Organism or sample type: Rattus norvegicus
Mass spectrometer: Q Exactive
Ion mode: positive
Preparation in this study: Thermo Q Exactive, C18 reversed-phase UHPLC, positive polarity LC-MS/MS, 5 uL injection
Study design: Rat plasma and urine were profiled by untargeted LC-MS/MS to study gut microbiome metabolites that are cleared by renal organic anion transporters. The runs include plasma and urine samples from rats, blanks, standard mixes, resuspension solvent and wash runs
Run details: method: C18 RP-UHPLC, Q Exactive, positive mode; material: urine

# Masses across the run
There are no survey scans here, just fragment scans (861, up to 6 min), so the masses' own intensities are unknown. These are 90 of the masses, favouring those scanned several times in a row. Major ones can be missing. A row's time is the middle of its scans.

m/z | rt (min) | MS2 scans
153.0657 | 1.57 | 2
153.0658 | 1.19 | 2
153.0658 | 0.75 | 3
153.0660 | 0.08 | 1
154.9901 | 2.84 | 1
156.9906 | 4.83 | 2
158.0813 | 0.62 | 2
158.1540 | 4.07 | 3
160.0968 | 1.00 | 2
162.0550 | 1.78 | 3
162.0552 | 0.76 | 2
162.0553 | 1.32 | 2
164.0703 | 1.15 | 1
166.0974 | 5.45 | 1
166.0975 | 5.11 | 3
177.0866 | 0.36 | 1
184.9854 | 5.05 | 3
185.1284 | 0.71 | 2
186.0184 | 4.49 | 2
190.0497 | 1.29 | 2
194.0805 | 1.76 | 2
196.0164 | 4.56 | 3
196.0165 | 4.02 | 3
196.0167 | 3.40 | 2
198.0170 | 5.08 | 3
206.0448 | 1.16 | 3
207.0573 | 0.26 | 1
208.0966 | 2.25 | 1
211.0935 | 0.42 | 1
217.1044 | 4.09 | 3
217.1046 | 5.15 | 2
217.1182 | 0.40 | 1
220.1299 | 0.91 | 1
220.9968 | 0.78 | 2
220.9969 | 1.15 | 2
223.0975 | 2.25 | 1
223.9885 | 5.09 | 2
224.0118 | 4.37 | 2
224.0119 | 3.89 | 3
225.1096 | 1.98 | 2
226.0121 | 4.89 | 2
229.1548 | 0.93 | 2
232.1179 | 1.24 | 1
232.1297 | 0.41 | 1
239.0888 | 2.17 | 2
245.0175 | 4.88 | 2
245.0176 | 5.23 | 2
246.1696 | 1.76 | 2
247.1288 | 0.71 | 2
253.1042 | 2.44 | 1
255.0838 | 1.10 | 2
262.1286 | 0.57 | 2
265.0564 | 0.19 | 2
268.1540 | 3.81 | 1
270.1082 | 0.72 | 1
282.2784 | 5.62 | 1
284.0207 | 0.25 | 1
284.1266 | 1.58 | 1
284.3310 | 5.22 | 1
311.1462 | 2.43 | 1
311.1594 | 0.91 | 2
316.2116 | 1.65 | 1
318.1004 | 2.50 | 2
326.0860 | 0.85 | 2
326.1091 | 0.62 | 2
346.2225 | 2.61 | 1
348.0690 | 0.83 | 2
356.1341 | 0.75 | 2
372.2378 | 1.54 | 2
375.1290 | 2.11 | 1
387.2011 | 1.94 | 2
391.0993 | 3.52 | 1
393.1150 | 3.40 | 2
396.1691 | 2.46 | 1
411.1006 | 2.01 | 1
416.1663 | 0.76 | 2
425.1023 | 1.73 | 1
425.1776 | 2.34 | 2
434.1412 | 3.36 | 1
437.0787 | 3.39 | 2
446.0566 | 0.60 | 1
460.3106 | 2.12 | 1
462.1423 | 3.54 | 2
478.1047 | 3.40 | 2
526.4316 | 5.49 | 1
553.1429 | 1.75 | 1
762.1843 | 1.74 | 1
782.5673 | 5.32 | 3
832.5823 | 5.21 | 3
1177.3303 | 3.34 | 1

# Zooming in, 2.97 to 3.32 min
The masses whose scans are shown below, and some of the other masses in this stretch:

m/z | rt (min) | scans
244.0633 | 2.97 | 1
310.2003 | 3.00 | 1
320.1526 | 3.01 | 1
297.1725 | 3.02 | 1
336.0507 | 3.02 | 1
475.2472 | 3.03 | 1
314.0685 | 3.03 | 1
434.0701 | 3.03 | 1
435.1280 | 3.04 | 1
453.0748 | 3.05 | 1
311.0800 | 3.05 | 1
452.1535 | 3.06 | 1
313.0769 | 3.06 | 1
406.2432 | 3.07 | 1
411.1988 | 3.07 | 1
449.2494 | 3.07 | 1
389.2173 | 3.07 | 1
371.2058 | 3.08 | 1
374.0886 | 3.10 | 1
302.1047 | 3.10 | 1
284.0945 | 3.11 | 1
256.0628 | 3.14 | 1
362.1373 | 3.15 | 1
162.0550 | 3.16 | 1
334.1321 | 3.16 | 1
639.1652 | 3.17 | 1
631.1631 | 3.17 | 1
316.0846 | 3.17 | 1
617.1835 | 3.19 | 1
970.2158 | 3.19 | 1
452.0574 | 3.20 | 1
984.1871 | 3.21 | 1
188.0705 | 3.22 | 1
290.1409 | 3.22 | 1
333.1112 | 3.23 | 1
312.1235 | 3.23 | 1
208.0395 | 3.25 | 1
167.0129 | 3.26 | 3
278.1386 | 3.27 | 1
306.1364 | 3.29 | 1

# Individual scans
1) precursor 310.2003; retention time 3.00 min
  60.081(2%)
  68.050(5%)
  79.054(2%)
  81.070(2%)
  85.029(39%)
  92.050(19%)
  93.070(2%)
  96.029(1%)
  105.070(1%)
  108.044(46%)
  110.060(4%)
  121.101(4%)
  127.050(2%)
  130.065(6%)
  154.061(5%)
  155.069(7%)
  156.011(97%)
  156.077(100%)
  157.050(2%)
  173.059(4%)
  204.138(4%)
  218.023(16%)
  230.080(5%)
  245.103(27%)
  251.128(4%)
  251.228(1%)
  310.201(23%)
Fragments with one fitting formula: 108.044 C6H6NO+, 92.050 C6H6N+, 85.029 C4H5O2+. Often a marker: 85.029 (the acylcarnitine marker); isomers are possible.

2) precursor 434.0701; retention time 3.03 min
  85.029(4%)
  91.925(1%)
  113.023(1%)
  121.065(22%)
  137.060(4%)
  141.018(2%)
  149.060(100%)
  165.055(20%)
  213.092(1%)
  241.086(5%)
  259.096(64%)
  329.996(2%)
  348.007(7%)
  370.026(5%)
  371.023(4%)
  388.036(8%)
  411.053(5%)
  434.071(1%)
Fragments with one fitting formula: 121.065 C8H9O+.

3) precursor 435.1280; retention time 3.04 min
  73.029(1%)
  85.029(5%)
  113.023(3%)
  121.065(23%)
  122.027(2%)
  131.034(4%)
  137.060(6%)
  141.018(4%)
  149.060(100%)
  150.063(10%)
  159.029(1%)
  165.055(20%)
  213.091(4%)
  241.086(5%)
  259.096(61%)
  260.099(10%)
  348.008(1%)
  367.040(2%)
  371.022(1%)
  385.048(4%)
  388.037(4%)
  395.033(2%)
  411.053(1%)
Likely formula C21H22O10 ([M+H]+, ion C21H23O10+). Estimated probability 0.94.
Candidates for C21H22O10 [M+H]+, with the chance of each: CC(C(=O)c1ccc(OC2OC(C(=O)O)C(O)C(O)C2O)cc1O)c1ccc(O)cc1: 23%; other: 77%
Fragment ions: m/z 85.029 C4H5O2+; m/z 121.065 C8H9O+; m/z 137.060 C8H9O2+; m/z 149.060 C9H9O2+; m/z 165.055 C9H9O3+; m/z 213.091 C14H13O2+; m/z 241.086 C15H13O3+; m/z 259.096 C15H15O4+

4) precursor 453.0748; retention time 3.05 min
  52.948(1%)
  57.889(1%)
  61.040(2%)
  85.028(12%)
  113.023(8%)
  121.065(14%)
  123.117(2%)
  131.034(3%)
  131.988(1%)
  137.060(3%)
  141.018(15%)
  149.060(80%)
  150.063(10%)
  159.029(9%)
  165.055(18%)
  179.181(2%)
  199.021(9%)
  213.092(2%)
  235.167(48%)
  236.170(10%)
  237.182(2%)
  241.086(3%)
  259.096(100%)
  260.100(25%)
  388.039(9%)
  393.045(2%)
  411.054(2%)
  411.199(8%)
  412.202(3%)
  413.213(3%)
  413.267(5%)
Fragments with one fitting formula: 141.018 C6H5O4+, 121.065 C8H9O+, 113.023 C5H5O3+, 85.028 C4H5O2+.

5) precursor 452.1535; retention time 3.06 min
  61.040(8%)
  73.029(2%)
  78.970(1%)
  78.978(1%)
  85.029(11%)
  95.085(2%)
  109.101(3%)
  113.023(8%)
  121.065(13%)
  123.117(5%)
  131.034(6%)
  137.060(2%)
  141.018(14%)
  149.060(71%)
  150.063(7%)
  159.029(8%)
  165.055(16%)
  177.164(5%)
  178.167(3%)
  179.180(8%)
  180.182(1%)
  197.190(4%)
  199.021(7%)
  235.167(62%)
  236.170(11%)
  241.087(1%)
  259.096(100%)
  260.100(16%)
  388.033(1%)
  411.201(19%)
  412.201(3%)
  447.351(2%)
Comes out with scan 3, and the two masses fit one molecule, C21H22O10, as [M+H]+ there and [M+NH4]+ here. That would make the ion C21H26NO10+.
Candidates for C21H22O10 [M+NH4]+, with the chance of each: CC(C(=O)c1ccc(OC2OC(C(=O)O)C(O)C(O)C2O)cc1O)c1ccc(O)cc1: 15%; O=C(CCc1ccccc1O)c1cc(O)ccc1OC1OC(C(=O)O)C(O)C(O)C1O: 5%; O=C(CCc1ccccc1O)c1cc(OC2OC(C(=O)O)C(O)C(O)C2O)ccc1O: 4%; other: 76%
Fragment ions: m/z 85.029 C4H5O2+; m/z 113.023 C5H5O3+; m/z 121.065 C8H9O+; m/z 123.117 C9H15+; m/z 131.034 C5H7O4+; m/z 141.018 C6H5O4+; m/z 149.060 C9H9O2+; m/z 159.029 C6H7O5+; m/z 165.055 C9H9O3+; m/z 177.164 C13H21+; m/z 259.096 C15H15O4+

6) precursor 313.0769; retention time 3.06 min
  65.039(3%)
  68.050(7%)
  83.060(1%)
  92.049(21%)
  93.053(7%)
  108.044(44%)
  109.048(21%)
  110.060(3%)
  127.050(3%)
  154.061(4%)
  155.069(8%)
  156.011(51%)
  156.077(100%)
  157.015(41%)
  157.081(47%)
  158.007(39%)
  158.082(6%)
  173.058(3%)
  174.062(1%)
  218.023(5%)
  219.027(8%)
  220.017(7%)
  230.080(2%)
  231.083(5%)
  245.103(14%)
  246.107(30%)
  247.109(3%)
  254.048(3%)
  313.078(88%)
Fragments with one fitting formula: 156.077 C6H10N3O2+, 108.044 C6H6NO+, 92.049 C6H6N+, 68.050 C4H6N+.

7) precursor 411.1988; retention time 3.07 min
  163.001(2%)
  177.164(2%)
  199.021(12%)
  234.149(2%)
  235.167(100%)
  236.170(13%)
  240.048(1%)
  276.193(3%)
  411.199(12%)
Likely formula C19H32O8 ([M+Na]+, ion C19H32NaO8+). Estimated probability 0.95.
Fragment ions: m/z 199.021 C6H8NaO6+; m/z 235.167 C13H24NaO2+; m/z 411.199 precursor

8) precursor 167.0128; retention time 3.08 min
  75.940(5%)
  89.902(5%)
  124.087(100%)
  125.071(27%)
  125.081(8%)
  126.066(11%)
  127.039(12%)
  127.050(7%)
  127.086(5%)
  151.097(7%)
No annotation.

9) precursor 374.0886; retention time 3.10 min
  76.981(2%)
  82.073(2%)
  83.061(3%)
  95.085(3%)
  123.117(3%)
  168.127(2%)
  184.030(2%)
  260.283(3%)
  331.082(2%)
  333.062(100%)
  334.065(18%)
Tentative formulas, best first: C16H16ClF3N3O2+ 0.11.

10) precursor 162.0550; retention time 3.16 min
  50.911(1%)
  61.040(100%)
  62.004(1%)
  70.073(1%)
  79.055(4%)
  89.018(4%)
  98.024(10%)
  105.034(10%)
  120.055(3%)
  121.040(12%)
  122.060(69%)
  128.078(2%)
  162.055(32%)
Ion formula C9H8NO2+; adduct and structure open. This ion alone may not settle the call. Some main peaks are unassigned, so the spectrum may be mixed.

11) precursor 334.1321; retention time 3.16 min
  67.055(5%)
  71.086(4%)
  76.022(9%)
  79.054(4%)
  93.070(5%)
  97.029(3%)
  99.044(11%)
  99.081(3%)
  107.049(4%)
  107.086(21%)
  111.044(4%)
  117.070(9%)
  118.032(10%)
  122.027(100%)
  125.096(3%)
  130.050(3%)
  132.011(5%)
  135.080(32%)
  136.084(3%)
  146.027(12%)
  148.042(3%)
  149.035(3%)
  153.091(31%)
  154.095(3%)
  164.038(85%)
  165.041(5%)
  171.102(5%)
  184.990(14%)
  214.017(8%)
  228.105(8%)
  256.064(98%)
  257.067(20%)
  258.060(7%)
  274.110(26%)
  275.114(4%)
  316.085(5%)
Likely formula C14H23NO6S ([M+H]+, ion C14H24NO6S+). Estimated probability 0.93.
Candidates for C14H23NO6S [M+H]+, with the chance of each: CC(=O)NC(CSC1CC(=O)OC1CCCCCO)C(=O)O: 8%; CCCCC(O)C1OC(=O)CC1SCC(NC(C)=O)C(=O)O (in silico): 3%; other: 89%
Fragment ions: m/z 67.055 C5H7+; m/z 76.022 C2H6NS+; m/z 93.070 C7H9+; m/z 99.044 C5H7O2+; m/z 107.049 C7H7O+; m/z 107.086 C8H11+; m/z 117.070 C9H9+; m/z 118.032 C4H8NOS+; m/z 122.027 C3H8NO2S+; m/z 132.011 C4H6NO2S+; m/z 135.080 C9H11O+; m/z 146.027 C5H8NO2S+; m/z 153.091 C9H13O2+; m/z 164.038 C5H10NO3S+; m/z 171.102 C9H15O3+; m/z 228.105 C11H18NO2S+; m/z 256.064 C11H14NO4S+; m/z 274.110 C12H20NO4S+ (loss of C2H4O2)

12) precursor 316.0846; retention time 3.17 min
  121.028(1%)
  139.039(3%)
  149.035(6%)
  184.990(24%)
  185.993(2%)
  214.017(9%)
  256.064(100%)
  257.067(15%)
Likely formula C13H17NO6S ([M+H]+, ion C13H18NO6S+). Estimated probability 0.99.
Candidates for C13H17NO6S [M+H]+, with the chance of each: 4-[(2-methoxy-2-oxoethyl)-propylsulfamoyl]benzoic acid, CCCN(CC(=O)OC)S(=O)(=O)c1ccc(C(=O)O)cc1: 17%; 4-[2-carboxyethyl(propyl)sulfamoyl]benzoic acid, CCCN(CCC(=O)O)S(=O)(=O)c1ccc(C(=O)O)cc1: 12%; other: 71%
Fragment ions: m/z 184.990 C7H5O4S+; m/z 214.017 C8H8NO4S+; m/z 256.064 C11H14NO4S+ (loss of C2H4O2)

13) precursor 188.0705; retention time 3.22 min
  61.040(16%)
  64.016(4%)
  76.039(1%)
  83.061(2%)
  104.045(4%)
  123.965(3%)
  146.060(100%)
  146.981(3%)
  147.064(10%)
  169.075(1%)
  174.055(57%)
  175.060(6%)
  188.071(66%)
Best ion formula, uncertain: C11H10NO2+. The call may need more than this one scan. Estimated probability 0.68.
Fragment ions: m/z 146.060 C9H8NO+ (loss of C2H2O); m/z 174.055 C10H8NO2+ (loss of CH2); m/z 188.071 precursor

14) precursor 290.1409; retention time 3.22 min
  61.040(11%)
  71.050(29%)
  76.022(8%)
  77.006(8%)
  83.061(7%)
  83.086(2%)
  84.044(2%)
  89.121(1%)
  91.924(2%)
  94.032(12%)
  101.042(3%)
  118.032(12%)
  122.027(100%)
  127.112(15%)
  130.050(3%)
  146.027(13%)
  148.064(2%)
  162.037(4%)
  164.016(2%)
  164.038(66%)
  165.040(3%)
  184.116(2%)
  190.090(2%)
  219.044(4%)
Likely formula C13H23NO4S ([M+H]+, ion C13H24NO4S+). Estimated probability 0.93.
Fragment ions: m/z 71.050 C4H7O+; m/z 76.022 C2H6NS+; m/z 77.006 C2H5OS+; m/z 94.032 C2H8NOS+; m/z 118.032 C4H8NOS+; m/z 122.027 C3H8NO2S+; m/z 127.112 C8H15O+; m/z 146.027 C5H8NO2S+; m/z 164.038 C5H10NO3S+

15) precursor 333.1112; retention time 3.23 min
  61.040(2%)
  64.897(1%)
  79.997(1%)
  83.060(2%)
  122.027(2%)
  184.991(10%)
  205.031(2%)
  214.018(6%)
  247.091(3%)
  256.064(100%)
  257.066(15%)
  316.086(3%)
Comes out with scan 12, and together they fit one molecule, C13H17NO6S, as [M+H]+ there and [M+NH4]+ here. So this ion is probably C13H21N2O6S+.
Fragment ions: m/z 184.991 C7H5O4S+; m/z 214.018 C8H8NO4S+; m/z 256.064 C11H14NO4S+ (loss of C2H7NO2)

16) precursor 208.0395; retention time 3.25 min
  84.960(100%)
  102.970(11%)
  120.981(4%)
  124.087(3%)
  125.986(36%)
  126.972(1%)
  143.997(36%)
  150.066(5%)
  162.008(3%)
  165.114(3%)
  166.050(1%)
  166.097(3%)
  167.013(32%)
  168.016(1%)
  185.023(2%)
Reads as calcium adduct ion (CaC7H10N3O2+). Estimated probability 0.60.

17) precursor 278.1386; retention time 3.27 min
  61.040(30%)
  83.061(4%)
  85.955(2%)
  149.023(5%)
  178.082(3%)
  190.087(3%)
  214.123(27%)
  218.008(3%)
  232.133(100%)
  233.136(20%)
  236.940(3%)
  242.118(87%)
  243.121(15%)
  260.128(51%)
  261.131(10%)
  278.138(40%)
Ion formula C15H20NO4+; adduct and structure open. Estimated probability 0.98.
Fragment ions: m/z 149.023 C8H5O3+; m/z 214.123 C14H16NO+ (loss of CH2O2 + H2O); m/z 232.133 C14H18NO2+ (loss of CH2O2); m/z 242.118 C15H16NO2+ (loss of 2 H2O); m/z 260.128 C15H18NO3+ (loss of H2O); m/z 278.138 precursor

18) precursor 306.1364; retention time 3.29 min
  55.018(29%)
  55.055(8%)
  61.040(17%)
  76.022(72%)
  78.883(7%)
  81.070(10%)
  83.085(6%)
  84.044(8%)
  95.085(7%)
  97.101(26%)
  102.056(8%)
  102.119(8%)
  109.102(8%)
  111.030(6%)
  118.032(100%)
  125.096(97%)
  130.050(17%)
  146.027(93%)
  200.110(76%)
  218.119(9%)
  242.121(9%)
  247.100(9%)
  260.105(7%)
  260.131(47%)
Likely formula C13H23NO5S ([M+H]+, ion C13H24NO5S+). Estimated probability 0.94. Class: Carboxylic acids and derivatives.
Fragment ions: m/z 55.018 C3H3O+; m/z 55.055 C4H7+; m/z 76.022 C2H6NS+; m/z 81.070 C6H9+; m/z 83.085 C6H11+; m/z 84.044 C4H6NO+; m/z 95.085 C7H11+; m/z 97.101 C7H13+; m/z 102.056 C4H8NO2+; m/z 109.102 C8H13+; m/z 118.032 C4H8NOS+; m/z 125.096 C8H13O+; m/z 130.050 C5H8NO3+; m/z 146.027 C5H8NO2S+; m/z 200.110 C10H18NOS+; m/z 242.121 C12H20NO2S+ (loss of CH2O2 + H2O); m/z 247.100 C11H19O4S+ (loss of C2H5NO); m/z 260.131 C12H22NO3S+ (loss of CH2O2)

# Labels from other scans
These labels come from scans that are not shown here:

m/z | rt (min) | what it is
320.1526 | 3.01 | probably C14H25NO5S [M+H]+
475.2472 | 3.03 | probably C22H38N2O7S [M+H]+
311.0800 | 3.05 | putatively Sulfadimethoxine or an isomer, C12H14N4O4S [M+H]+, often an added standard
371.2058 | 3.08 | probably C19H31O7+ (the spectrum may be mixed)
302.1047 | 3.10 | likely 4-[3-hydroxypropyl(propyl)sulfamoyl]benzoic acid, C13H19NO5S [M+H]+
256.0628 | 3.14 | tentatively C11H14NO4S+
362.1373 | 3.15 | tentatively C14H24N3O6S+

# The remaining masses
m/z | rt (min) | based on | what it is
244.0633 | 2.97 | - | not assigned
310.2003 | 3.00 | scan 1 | not assigned
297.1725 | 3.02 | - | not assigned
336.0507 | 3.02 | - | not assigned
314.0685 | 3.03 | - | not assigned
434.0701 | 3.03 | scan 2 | not assigned
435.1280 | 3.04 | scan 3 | probably C21H22O10 [M+H]+
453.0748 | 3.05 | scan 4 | not assigned
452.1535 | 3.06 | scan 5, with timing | probably [M+NH4]+ of the molecule that gives 435.1280 (C21H22O10)
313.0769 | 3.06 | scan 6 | not assigned
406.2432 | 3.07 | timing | probably [M+NH4]+ of the molecule that gives 411.1988 (C19H32O8)
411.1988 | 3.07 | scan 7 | probably C19H32O8 [M+Na]+
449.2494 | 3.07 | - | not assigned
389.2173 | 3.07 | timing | probably [M+H]+ of the molecule that gives 411.1988 (C19H32O8)
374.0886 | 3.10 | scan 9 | not assigned
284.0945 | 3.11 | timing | probably [M+H-H2O]+ of the molecule that gives 302.1047 (C13H19NO5S)
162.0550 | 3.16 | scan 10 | probably C9H8NO2+ (the spectrum may be mixed)
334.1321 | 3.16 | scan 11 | probably C14H23NO6S [M+H]+
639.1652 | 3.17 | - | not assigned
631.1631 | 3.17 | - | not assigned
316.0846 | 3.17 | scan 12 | probably C13H17NO6S [M+H]+
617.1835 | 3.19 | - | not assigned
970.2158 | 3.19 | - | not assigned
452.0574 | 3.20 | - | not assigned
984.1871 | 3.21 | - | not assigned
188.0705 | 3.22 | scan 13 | tentatively C11H10NO2+
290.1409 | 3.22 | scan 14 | probably C13H23NO4S [M+H]+
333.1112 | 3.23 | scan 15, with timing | probably [M+NH4]+ of the molecule that gives 316.0846 (C13H17NO6S)
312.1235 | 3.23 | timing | probably [M+Na]+ of the molecule that gives 290.1409 (C13H23NO4S)
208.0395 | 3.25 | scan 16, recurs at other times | probably a calcium adduct ion (perhaps background, or a peak's tail)
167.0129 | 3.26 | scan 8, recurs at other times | not assigned (perhaps background, or a peak's tail)
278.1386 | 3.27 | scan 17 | C15H20NO4+
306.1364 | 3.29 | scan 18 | probably C13H23NO5S [M+H]+

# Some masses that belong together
- At 3.04 min, 2 masses probably come from one molecule, C21H22O10: 435.1280 [M+H]+ and 452.1535 [M+NH4]+.
- At 3.07 min, 3 masses probably come from one molecule, C19H32O8: 411.1988 [M+Na]+, 389.2173 [M+H]+ and 406.2432 [M+NH4]+.
- At 3.10 min, 2 masses probably come from one molecule, likely 4-[3-hydroxypropyl(propyl)sulfamoyl]benzoic acid (C13H19NO5S): 302.1047 [M+H]+ and 284.0945 [M+H-H2O]+.
- At 3.17 min, 2 masses probably come from one molecule, C13H17NO6S: 316.0846 [M+H]+ and 333.1112 [M+NH4]+.
- At 3.22 min, 2 masses probably come from one molecule, C13H23NO4S: 290.1409 [M+H]+ and 312.1235 [M+Na]+.